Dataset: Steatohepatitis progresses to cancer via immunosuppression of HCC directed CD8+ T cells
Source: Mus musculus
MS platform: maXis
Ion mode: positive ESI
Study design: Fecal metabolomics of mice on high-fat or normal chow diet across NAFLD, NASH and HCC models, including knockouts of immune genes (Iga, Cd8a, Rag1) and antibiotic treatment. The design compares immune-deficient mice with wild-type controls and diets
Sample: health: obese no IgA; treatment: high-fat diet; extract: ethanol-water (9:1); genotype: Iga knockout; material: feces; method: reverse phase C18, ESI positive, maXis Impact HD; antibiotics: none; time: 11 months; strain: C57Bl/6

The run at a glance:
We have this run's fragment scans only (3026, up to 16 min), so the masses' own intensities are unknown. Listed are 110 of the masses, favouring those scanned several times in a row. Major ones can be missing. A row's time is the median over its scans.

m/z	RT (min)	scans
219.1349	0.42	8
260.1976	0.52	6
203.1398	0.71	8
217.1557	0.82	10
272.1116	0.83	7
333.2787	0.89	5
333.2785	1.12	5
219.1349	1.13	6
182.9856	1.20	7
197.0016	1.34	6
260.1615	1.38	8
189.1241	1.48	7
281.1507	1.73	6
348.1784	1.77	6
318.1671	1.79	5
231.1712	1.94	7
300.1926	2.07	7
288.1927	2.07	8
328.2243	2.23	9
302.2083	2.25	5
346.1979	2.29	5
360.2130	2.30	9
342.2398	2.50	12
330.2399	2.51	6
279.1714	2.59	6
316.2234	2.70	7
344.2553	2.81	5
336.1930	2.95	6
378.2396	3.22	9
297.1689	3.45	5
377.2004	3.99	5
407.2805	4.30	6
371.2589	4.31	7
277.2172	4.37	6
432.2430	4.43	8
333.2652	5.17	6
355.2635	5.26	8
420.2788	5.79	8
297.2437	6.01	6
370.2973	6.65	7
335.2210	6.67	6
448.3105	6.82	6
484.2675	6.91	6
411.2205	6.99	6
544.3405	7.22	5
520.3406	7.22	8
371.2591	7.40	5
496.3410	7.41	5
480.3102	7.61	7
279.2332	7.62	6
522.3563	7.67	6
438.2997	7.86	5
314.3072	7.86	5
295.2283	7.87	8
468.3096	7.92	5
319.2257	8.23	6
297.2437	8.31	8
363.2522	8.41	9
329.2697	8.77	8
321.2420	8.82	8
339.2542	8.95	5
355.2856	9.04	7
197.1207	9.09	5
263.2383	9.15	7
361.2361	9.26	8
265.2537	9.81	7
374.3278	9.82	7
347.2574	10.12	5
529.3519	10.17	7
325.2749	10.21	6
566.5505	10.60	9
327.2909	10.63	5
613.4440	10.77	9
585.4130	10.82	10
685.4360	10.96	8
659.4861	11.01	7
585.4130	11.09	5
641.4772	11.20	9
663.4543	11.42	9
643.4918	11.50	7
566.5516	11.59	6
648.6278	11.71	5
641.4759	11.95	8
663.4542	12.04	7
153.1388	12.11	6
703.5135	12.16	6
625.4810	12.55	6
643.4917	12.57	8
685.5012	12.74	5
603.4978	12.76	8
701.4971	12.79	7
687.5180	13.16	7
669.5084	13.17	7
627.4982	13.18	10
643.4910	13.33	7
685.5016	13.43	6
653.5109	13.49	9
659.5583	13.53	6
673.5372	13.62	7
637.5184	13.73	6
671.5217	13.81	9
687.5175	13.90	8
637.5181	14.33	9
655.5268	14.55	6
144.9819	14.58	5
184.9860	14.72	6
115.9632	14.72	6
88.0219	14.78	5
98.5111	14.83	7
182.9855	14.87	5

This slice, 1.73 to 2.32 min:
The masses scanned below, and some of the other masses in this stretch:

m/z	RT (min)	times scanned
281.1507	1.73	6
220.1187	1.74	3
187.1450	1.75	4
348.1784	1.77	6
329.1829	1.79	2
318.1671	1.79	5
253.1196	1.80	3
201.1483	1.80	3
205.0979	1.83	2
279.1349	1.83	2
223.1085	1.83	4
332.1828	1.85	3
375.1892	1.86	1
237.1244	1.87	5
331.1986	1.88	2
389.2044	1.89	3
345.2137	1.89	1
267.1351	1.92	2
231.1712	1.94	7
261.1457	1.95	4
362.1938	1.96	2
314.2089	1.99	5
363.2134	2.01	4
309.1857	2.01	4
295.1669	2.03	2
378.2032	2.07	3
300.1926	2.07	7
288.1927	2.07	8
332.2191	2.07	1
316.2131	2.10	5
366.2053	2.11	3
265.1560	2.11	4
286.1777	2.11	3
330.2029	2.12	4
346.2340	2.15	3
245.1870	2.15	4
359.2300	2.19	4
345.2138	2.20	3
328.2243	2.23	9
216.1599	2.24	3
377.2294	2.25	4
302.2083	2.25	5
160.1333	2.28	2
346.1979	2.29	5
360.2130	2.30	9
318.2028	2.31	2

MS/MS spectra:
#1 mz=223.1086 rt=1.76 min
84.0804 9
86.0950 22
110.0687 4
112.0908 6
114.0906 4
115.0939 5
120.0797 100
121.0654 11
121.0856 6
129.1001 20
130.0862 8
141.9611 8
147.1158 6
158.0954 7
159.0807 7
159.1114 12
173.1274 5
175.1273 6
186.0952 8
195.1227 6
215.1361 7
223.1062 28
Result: C11H15N2O3+; most likely C11H14N2O3 as [M+H]+. No structure assigned. Estimated probability 0.90. Class: Carboxylic acids and derivatives.
Assigned peaks: 223.1062: precursor; 130.0862: C6H12NO2+ loss of C5H3NO; 121.0654: C8H9O+; 120.0797: C8H10N+; 114.0906: C6H12NO+; 84.0804: C5H10N+

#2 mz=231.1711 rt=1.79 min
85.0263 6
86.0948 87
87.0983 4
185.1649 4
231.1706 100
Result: Ion formula C11H23N2O3+; adduct and structure open. A better scan would help confirm this.

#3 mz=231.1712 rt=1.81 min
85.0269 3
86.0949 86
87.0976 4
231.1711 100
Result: Ion formula C11H23N2O3+; adduct and structure open. A better scan would help confirm this.

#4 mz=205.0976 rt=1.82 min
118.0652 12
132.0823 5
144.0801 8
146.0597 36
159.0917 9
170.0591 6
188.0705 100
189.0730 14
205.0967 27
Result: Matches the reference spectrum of Tryptophan. Formula C11H12N2O2, ion [M+H]+, structure NC(Cc1c[nH]c2ccccc12)C(=O)O. The isomer O=C(O)CNCc1c[nH]c2ccccc12 fits about as well.
Assigned peaks: 205.0967: precursor; 188.0705: C11H10NO2+ loss of NH3; 170.0591: C11H8NO+ loss of H2O + NH3; 159.0917: C10H11N2+ loss of CH2O2; 146.0597: C9H8NO+ loss of C2H5NO; 144.0801: C10H10N+ loss of CH3NO2; 118.0652: C8H8N+ loss of C3H5NO2

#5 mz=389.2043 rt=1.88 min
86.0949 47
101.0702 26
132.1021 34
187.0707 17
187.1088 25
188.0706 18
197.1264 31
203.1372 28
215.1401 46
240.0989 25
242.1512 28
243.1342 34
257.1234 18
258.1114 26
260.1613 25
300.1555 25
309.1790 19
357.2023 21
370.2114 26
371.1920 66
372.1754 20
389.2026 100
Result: Ion formula C16H29N4O7+; adduct and structure open. Estimated probability 0.91.
Assigned peaks: 389.2026: precursor; 372.1754: C16H26N3O7+ loss of NH3; 371.1920: C16H27N4O6+ loss of H2O; 300.1555: C13H22N3O5+ loss of C3H7NO2; 260.1613: C11H22N3O4+; 258.1114: C15H16NO3+; 257.1234: C10H17N4O4+; 243.1342: C11H19N2O4+; 240.0989: C10H14N3O4+; 215.1401: C10H19N2O3+; 188.0706: C11H10NO2+; 187.1088: C8H15N2O3+; 187.0707: C7H11N2O4+; 132.1021: C6H14NO2+; 101.0702: C4H9N2O+
Possible structures for C16H28N4O7 [M+H]+ (probability): Glu-Gln-Ile, CCC(C)C(NC(=O)C(CCC(N)=O)NC(=O)C(N)CCC(=O)O)C(=O)O (11%); CCC(C)C(NC(=O)C(C)NC(=O)CNC(=O)C(N)CCC(=O)O)C(=O)O (in silico) (5%); other (84%)

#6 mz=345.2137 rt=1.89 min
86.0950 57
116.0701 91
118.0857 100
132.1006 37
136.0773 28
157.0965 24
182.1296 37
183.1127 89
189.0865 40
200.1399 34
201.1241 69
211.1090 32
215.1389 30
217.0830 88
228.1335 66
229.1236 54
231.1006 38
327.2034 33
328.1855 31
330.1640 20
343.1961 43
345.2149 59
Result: Formula only (level 4): C15H28N4O5, [M+H]+.
Assigned peaks: 345.2149: precursor; 328.1855: C15H26N3O5+ loss of NH3; 327.2034: C15H27N4O4+ loss of H2O; 231.1006: C12H13N3O2+•; 228.1335: C10H18N3O3+; 217.0830: C8H13N2O5+; 215.1389: C10H19N2O3+; 211.1090: C10H15N2O3+; 201.1241: C9H17N2O3+; 200.1399: C9H18N3O2+; 189.0865: C7H13N2O4+; 183.1127: C9H15N2O2+; 182.1296: C9H16N3O+; 157.0965: C7H13N2O2+; 118.0857: C5H12NO2+; 116.0701: C5H10NO2+

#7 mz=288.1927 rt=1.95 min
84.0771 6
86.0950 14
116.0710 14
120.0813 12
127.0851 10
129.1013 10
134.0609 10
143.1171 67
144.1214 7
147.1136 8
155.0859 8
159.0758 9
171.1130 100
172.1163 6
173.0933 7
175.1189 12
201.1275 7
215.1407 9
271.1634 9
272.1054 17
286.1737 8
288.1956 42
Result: C13H26N3O4+; most likely C13H25N3O4 as [M+H]+. No structure assigned. Estimated probability 0.94.
Assigned peaks: 173.0933: C7H13N2O3+; 171.1130: C8H15N2O2+; 159.0758: C6H11N2O3+; 155.0859: C12H11+; 147.1136: C6H15N2O2+; 143.1171: C7H15N2O+; 134.0609: C8H8NO+; 129.1013: C6H13N2O+; 120.0813: C8H10N+; 116.0710: C5H10NO2+
Possible structures for C13H25N3O4 [M+H]+ (probability): Gly-Leu-Val, CC(C)CC(NC(=O)CN)C(=O)NC(C(=O)O)C(C)C (6%); Gly-Ile-Val, CCC(C)C(NC(=O)CN)C(=O)NC(C(=O)O)C(C)C (4%); other (90%)

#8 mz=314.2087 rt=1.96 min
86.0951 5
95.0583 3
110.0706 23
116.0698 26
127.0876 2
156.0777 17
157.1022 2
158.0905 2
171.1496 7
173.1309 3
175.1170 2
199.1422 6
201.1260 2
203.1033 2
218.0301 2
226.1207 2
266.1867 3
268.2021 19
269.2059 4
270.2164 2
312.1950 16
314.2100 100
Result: Ion formula C15H28N3O4+; adduct and structure open. Estimated probability 0.99.
Assigned peaks: 314.2100: precursor; 270.2164: C14H28N3O2+ loss of CO2; 268.2021: C14H26N3O2+ loss of CH2O2; 266.1867: C14H24N3O2+ loss of CH4O2; 203.1033: C8H15N2O4+; 171.1496: C9H19N2O+; 157.1022: C12H13+; 156.0777: C6H10N3O2+; 127.0876: C6H11N2O+; 116.0698: C5H10NO2+; 110.0706: C5H8N3+

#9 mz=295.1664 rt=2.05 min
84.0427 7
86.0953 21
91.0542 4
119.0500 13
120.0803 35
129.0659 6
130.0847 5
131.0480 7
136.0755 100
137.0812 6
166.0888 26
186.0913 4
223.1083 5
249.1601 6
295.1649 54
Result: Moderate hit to H-Tyr-Leu-OH, CC(C)CC(NC(=O)C(N)Cc1ccc(O)cc1)C(=O)O; C15H22N2O4 as [M+H]+. The formula is firmer than the structure.
Assigned peaks: 295.1649: precursor; 249.1601: C14H21N2O2+ loss of CH2O2; 136.0755: C8H10NO+; 120.0803: C8H10N+; 119.0500: C8H7O+; 91.0542: C7H7+

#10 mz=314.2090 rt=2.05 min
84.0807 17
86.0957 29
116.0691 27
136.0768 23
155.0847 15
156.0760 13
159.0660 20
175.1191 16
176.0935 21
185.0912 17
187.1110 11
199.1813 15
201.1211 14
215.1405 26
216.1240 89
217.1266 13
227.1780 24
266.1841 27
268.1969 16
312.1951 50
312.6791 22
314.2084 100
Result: C15H28N3O4+; most likely C15H27N3O4 as [M+H]+. No structure assigned. A better scan would help confirm this. Estimated probability 0.77.
Assigned peaks: 314.2084: precursor; 216.1240: C10H18NO4+ loss of C5H10N2; 215.1405: C10H19N2O3+ loss of C5H9NO; 199.1813: C11H23N2O+; 187.1110: C13H15O+; 185.0912: C8H13N2O3+; 159.0660: C7H11O4+; 156.0760: C6H10N3O2+; 155.0847: C12H11+; 136.0768: C8H10NO+; 86.0957: C5H12N+; 84.0807: C5H10N+

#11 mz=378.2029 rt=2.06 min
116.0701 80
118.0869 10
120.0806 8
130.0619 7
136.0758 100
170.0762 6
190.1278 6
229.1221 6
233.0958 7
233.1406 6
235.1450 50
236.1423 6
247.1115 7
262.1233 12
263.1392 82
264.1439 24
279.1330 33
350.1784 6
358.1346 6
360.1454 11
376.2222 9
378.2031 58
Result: C19H28N3O5+; most likely C19H27N3O5 as [M+H]+. No structure assigned. Estimated probability 0.94. Class: Carboxylic acids and derivatives.
Assigned peaks: 378.2031: precursor; 279.1330: C14H19N2O4+ loss of C5H9NO; 263.1392: C14H19N2O3+; 262.1233: C18H16NO+; 247.1115: C18H15O+; 236.1423: C17H18N+; 235.1450: C13H19N2O2+; 233.0958: C17H13O+; 229.1221: C15H17O2+; 170.0762: C3H12N3O5+; 136.0758: C8H10NO+; 130.0619: C4H8N3O2+; 120.0806: C8H10N+; 118.0869: C5H12NO2+; 116.0701: C5H10NO2+
Possible structures for C19H27N3O5 [M+H]+ (probability): Val-Tyr-Pro, CC(C)C(N)C(=O)NC(Cc1ccc(O)cc1)C(=O)N1CCCC1C(=O)O (13%); Tyr-Val-Pro, CC(C)C(NC(=O)C(N)Cc1ccc(O)cc1)C(=O)N1CCCC1C(=O)O (4%); other (83%)

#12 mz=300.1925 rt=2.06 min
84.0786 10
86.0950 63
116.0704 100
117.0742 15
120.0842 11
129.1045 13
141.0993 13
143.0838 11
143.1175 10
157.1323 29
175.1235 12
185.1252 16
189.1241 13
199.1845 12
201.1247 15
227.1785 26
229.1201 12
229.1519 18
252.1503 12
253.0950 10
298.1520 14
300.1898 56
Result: C14H26N3O4+; most likely C14H25N3O4 as [M+H]+. No structure assigned.

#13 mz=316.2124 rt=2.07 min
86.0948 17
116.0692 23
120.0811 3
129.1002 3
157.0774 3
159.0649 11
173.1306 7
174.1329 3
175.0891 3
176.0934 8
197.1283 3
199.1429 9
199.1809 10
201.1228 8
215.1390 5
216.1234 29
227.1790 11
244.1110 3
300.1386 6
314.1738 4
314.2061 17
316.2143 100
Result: Ion formula probably C16H30NO5+. A better scan would help confirm this.

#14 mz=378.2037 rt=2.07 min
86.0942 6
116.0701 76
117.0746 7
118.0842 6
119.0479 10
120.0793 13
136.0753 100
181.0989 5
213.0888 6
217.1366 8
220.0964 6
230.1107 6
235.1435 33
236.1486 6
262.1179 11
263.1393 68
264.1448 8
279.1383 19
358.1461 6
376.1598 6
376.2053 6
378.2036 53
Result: Tentatively Val-Tyr-Pro, CC(C)C(N)C(=O)NC(Cc1ccc(O)cc1)C(=O)N1CCCC1C(=O)O or a related isomer (C19H27N3O5, [M+H]+). Estimated probability 0.50. Class: Carboxylic acids and derivatives.
Assigned peaks: 378.2036: precursor; 279.1383: C17H17N3O+•; 263.1393: C14H19N2O3+; 262.1179: C13H16N3O3+; 235.1435: C13H19N2O2+; 220.0964: C12H14NO3+; 136.0753: C8H10NO+; 119.0479: C6H5N3+•; 116.0701: C5H10NO2+
Possible structures for C19H27N3O5 [M+H]+ (probability): Val-Tyr-Pro, CC(C)C(N)C(=O)NC(Cc1ccc(O)cc1)C(=O)N1CCCC1C(=O)O (13%); Tyr-Val-Pro, CC(C)C(NC(=O)C(N)Cc1ccc(O)cc1)C(=O)N1CCCC1C(=O)O (4%); other (83%)

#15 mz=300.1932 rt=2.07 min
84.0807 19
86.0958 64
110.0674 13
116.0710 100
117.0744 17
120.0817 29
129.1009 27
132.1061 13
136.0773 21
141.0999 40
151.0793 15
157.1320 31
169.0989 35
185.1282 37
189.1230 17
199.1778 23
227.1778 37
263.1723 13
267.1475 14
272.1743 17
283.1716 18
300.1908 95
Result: Ion formula C14H26N3O4+; adduct and structure open. A better scan would help confirm this.

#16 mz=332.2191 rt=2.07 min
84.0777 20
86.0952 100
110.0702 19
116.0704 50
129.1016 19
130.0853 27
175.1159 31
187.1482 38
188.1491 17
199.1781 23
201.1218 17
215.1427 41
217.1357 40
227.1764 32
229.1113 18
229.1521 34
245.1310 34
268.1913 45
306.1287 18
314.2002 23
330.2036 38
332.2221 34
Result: Ion formula probably C15H30N3O5+. This ion alone may not settle the call.

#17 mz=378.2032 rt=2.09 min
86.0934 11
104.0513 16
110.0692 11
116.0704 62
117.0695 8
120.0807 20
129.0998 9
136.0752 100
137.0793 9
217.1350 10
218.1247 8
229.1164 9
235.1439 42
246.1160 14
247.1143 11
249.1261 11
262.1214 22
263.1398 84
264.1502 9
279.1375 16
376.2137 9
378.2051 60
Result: C19H28N3O5+; most likely C19H27N3O5 as [M+H]+. No structure assigned. Estimated probability 0.94. Class: Carboxylic acids and derivatives.
Assigned peaks: 378.2051: precursor; 279.1375: C17H17N3O+•; 264.1502: C17H18N3+; 263.1398: C14H19N2O3+; 262.1214: C18H16NO+; 246.1160: C17H14N2+•; 235.1439: C13H19N2O2+; 217.1350: C13H17N2O+; 136.0752: C8H10NO+; 120.0807: C8H10N+; 117.0695: C9H9+; 116.0704: C5H10NO2+
Possible structures for C19H27N3O5 [M+H]+ (probability): Val-Tyr-Pro, CC(C)C(N)C(=O)NC(Cc1ccc(O)cc1)C(=O)N1CCCC1C(=O)O (13%); Tyr-Val-Pro, CC(C)C(NC(=O)C(N)Cc1ccc(O)cc1)C(=O)N1CCCC1C(=O)O (4%); other (83%)

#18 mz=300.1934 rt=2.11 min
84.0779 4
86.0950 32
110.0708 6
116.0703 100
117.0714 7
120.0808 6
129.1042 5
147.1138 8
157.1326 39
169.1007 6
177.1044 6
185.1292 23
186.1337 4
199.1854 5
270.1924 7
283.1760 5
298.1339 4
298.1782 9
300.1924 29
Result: C14H26N3O4+; most likely C14H25N3O4 as [M+H]+. No structure assigned. Estimated probability 0.93.
Assigned peaks: 300.1924: precursor; 185.1292: C9H17N2O2+; 169.1007: C13H13+; 157.1326: C8H17N2O+; 147.1138: C6H15N2O2+; 120.0808: C8H10N+; 116.0703: C5H10NO2+; 110.0708: C5H8N3+
Possible structures for C14H25N3O4 [M+H]+ (probability): Leu-Ala-Pro, CC(C)CC(N)C(=O)NC(C)C(=O)N1CCCC1C(=O)O (6%); Ala-Ile-Pro, CCC(C)C(NC(=O)C(C)N)C(=O)N1CCCC1C(=O)O (4%); Ile-Ala-Pro, CCC(C)C(N)C(=O)NC(C)C(=O)N1CCCC1C(=O)O (3%); other (87%)

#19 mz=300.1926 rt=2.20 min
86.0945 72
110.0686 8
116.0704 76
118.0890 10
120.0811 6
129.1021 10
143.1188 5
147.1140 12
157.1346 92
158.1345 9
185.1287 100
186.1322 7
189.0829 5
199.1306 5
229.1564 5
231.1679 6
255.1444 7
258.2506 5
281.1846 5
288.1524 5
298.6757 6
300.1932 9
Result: C14H26N3O4+; most likely C14H25N3O4 as [M+H]+. No structure assigned. Estimated probability 0.91.
Assigned peaks: 300.1932: precursor; 185.1287: C9H17N2O2+; 157.1346: C8H17N2O+; 143.1188: C7H15N2O+; 129.1021: C6H13N2O+; 120.0811: C8H10N+; 116.0704: C5H10NO2+
Possible structures for C14H25N3O4 [M+H]+ (probability): Leu-Ala-Pro, CC(C)CC(N)C(=O)NC(C)C(=O)N1CCCC1C(=O)O (15%); Ala-Ile-Pro, CCC(C)C(NC(=O)C(C)N)C(=O)N1CCCC1C(=O)O (11%); Ala-Leu-Pro, CC(C)CC(NC(=O)C(C)N)C(=O)N1CCCC1C(=O)O (9%); Ile-Ala-Pro, CCC(C)C(N)C(=O)NC(C)C(=O)N1CCCC1C(=O)O (5%); CNCC(=O)NC(CC(C)C)C(=O)N1CCCC1C(=O)O (in silico) (3%); other (57%)

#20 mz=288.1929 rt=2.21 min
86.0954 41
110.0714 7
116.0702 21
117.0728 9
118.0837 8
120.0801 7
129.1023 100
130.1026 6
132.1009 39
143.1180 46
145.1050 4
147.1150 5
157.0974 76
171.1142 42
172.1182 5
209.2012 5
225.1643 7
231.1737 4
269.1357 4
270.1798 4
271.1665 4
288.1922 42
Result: C13H26N3O4+; most likely C13H25N3O4 as [M+H]+. No structure assigned. Estimated probability 0.98.
Assigned peaks: 288.1922: precursor; 271.1665: C13H23N2O4+ loss of NH3; 270.1798: C13H24N3O3+ loss of H2O; 157.0974: C7H13N2O2+; 143.1180: C7H15N2O+; 132.1009: C6H14NO2+; 129.1023: C6H13N2O+; 120.0801: C8H10N+; 116.0702: C5H10NO2+; 110.0714: C5H8N3+; 86.0954: C5H12N+
Possible structures for C13H25N3O4 [M+H]+ (probability): Gly-Val-Leu, CC(C)CC(NC(=O)C(NC(=O)CN)C(C)C)C(=O)O (16%); Gly-Leu-Val, CC(C)CC(NC(=O)CN)C(=O)NC(C(=O)O)C(C)C (11%); Gly-Val-Ile, CCC(C)C(NC(=O)C(NC(=O)CN)C(C)C)C(=O)O (9%); Gly-Ile-Val, CCC(C)C(NC(=O)CN)C(=O)NC(C(=O)O)C(C)C (7%); other (57%)

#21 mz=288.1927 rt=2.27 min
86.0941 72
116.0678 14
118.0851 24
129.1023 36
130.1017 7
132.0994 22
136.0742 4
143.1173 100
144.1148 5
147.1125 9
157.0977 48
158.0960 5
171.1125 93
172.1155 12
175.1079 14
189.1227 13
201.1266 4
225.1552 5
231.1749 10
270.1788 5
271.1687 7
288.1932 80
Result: C13H26N3O4+; most likely C13H25N3O4 as [M+H]+. No structure assigned. Estimated probability 0.96.
Assigned peaks: 288.1932: precursor; 189.1227: C8H17N2O3+ loss of C5H9NO; 175.1079: C7H15N2O3+; 171.1125: C8H15N2O2+; 158.0960: C11H12N+; 157.0977: C7H13N2O2+; 147.1125: C6H15N2O2+; 143.1173: C7H15N2O+; 129.1023: C6H13N2O+
Possible structures for C13H25N3O4 [M+H]+ (probability): Gly-Ile-Val, CCC(C)C(NC(=O)CN)C(=O)NC(C(=O)O)C(C)C (17%); Gly-Leu-Val, CC(C)CC(NC(=O)CN)C(=O)NC(C(=O)O)C(C)C (9%); Gly-Val-Ile, CCC(C)C(NC(=O)C(NC(=O)CN)C(C)C)C(=O)O (3%); other (71%)

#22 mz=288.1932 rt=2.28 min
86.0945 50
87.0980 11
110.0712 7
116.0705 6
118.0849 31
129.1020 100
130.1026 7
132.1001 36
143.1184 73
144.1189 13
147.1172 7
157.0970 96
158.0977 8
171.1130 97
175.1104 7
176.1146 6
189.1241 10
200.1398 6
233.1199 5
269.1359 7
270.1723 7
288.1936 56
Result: C13H26N3O4+; most likely C13H25N3O4 as [M+H]+. No structure assigned. Estimated probability 0.98.
Assigned peaks: 288.1936: precursor; 200.1398: C9H18N3O2+ loss of C4H8O2; 189.1241: C8H17N2O3+ loss of C5H9NO; 171.1130: C8H15N2O2+; 157.0970: C7H13N2O2+; 147.1172: C11H15+; 143.1184: C7H15N2O+; 129.1020: C6H13N2O+; 116.0705: C5H10NO2+; 110.0712: C5H8N3+
Possible structures for C13H25N3O4 [M+H]+ (probability): Gly-Val-Leu, CC(C)CC(NC(=O)C(NC(=O)CN)C(C)C)C(=O)O (16%); Gly-Leu-Val, CC(C)CC(NC(=O)CN)C(=O)NC(C(=O)O)C(C)C (11%); Gly-Val-Ile, CCC(C)C(NC(=O)C(NC(=O)CN)C(C)C)C(=O)O (9%); Gly-Ile-Val, CCC(C)C(NC(=O)CN)C(=O)NC(C(=O)O)C(C)C (7%); other (57%)

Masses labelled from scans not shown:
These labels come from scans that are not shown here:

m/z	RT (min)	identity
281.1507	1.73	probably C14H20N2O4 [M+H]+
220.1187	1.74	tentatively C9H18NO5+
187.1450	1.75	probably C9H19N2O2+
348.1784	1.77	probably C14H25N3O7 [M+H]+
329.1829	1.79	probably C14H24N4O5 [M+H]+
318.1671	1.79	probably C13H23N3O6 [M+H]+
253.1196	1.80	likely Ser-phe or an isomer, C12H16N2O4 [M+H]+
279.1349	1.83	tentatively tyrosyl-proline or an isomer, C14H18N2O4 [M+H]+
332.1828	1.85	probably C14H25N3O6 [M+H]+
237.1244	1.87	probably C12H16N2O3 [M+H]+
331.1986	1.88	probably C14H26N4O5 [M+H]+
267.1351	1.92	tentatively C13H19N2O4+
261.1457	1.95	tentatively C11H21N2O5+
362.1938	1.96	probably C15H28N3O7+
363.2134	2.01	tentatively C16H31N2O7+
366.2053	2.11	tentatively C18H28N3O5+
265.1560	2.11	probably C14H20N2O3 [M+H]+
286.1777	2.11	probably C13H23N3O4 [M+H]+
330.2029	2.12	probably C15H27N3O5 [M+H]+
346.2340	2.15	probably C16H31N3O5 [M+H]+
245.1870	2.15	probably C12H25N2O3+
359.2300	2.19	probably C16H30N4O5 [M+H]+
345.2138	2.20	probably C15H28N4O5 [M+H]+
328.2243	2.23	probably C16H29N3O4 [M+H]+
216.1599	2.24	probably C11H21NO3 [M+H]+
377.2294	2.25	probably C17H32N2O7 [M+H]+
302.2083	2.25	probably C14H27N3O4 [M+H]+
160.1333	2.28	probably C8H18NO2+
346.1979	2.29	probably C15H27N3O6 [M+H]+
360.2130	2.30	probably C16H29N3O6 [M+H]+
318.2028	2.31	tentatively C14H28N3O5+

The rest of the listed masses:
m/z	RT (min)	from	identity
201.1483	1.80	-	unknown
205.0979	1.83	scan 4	putatively Tryptophan or an isomer, C11H12N2O2 [M+H]+
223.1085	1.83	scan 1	probably C11H14N2O3 [M+H]+
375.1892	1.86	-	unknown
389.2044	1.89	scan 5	C16H29N4O7+
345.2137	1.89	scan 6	probably C15H28N4O5 [M+H]+
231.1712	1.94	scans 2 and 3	probably C11H23N2O3+
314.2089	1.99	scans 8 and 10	probably C15H27N3O4 [M+H]+
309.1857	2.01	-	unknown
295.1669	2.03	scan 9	tentatively H-Tyr-Leu-OH or an isomer, C15H22N2O4 [M+H]+
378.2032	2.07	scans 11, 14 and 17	tentatively Val-Tyr-Pro or an isomer, C19H27N3O5 [M+H]+
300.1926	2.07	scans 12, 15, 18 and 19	probably C14H25N3O4 [M+H]+
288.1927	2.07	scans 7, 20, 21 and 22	probably C13H25N3O4 [M+H]+
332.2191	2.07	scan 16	tentatively C15H30N3O5+
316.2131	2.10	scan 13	tentatively C16H30NO5+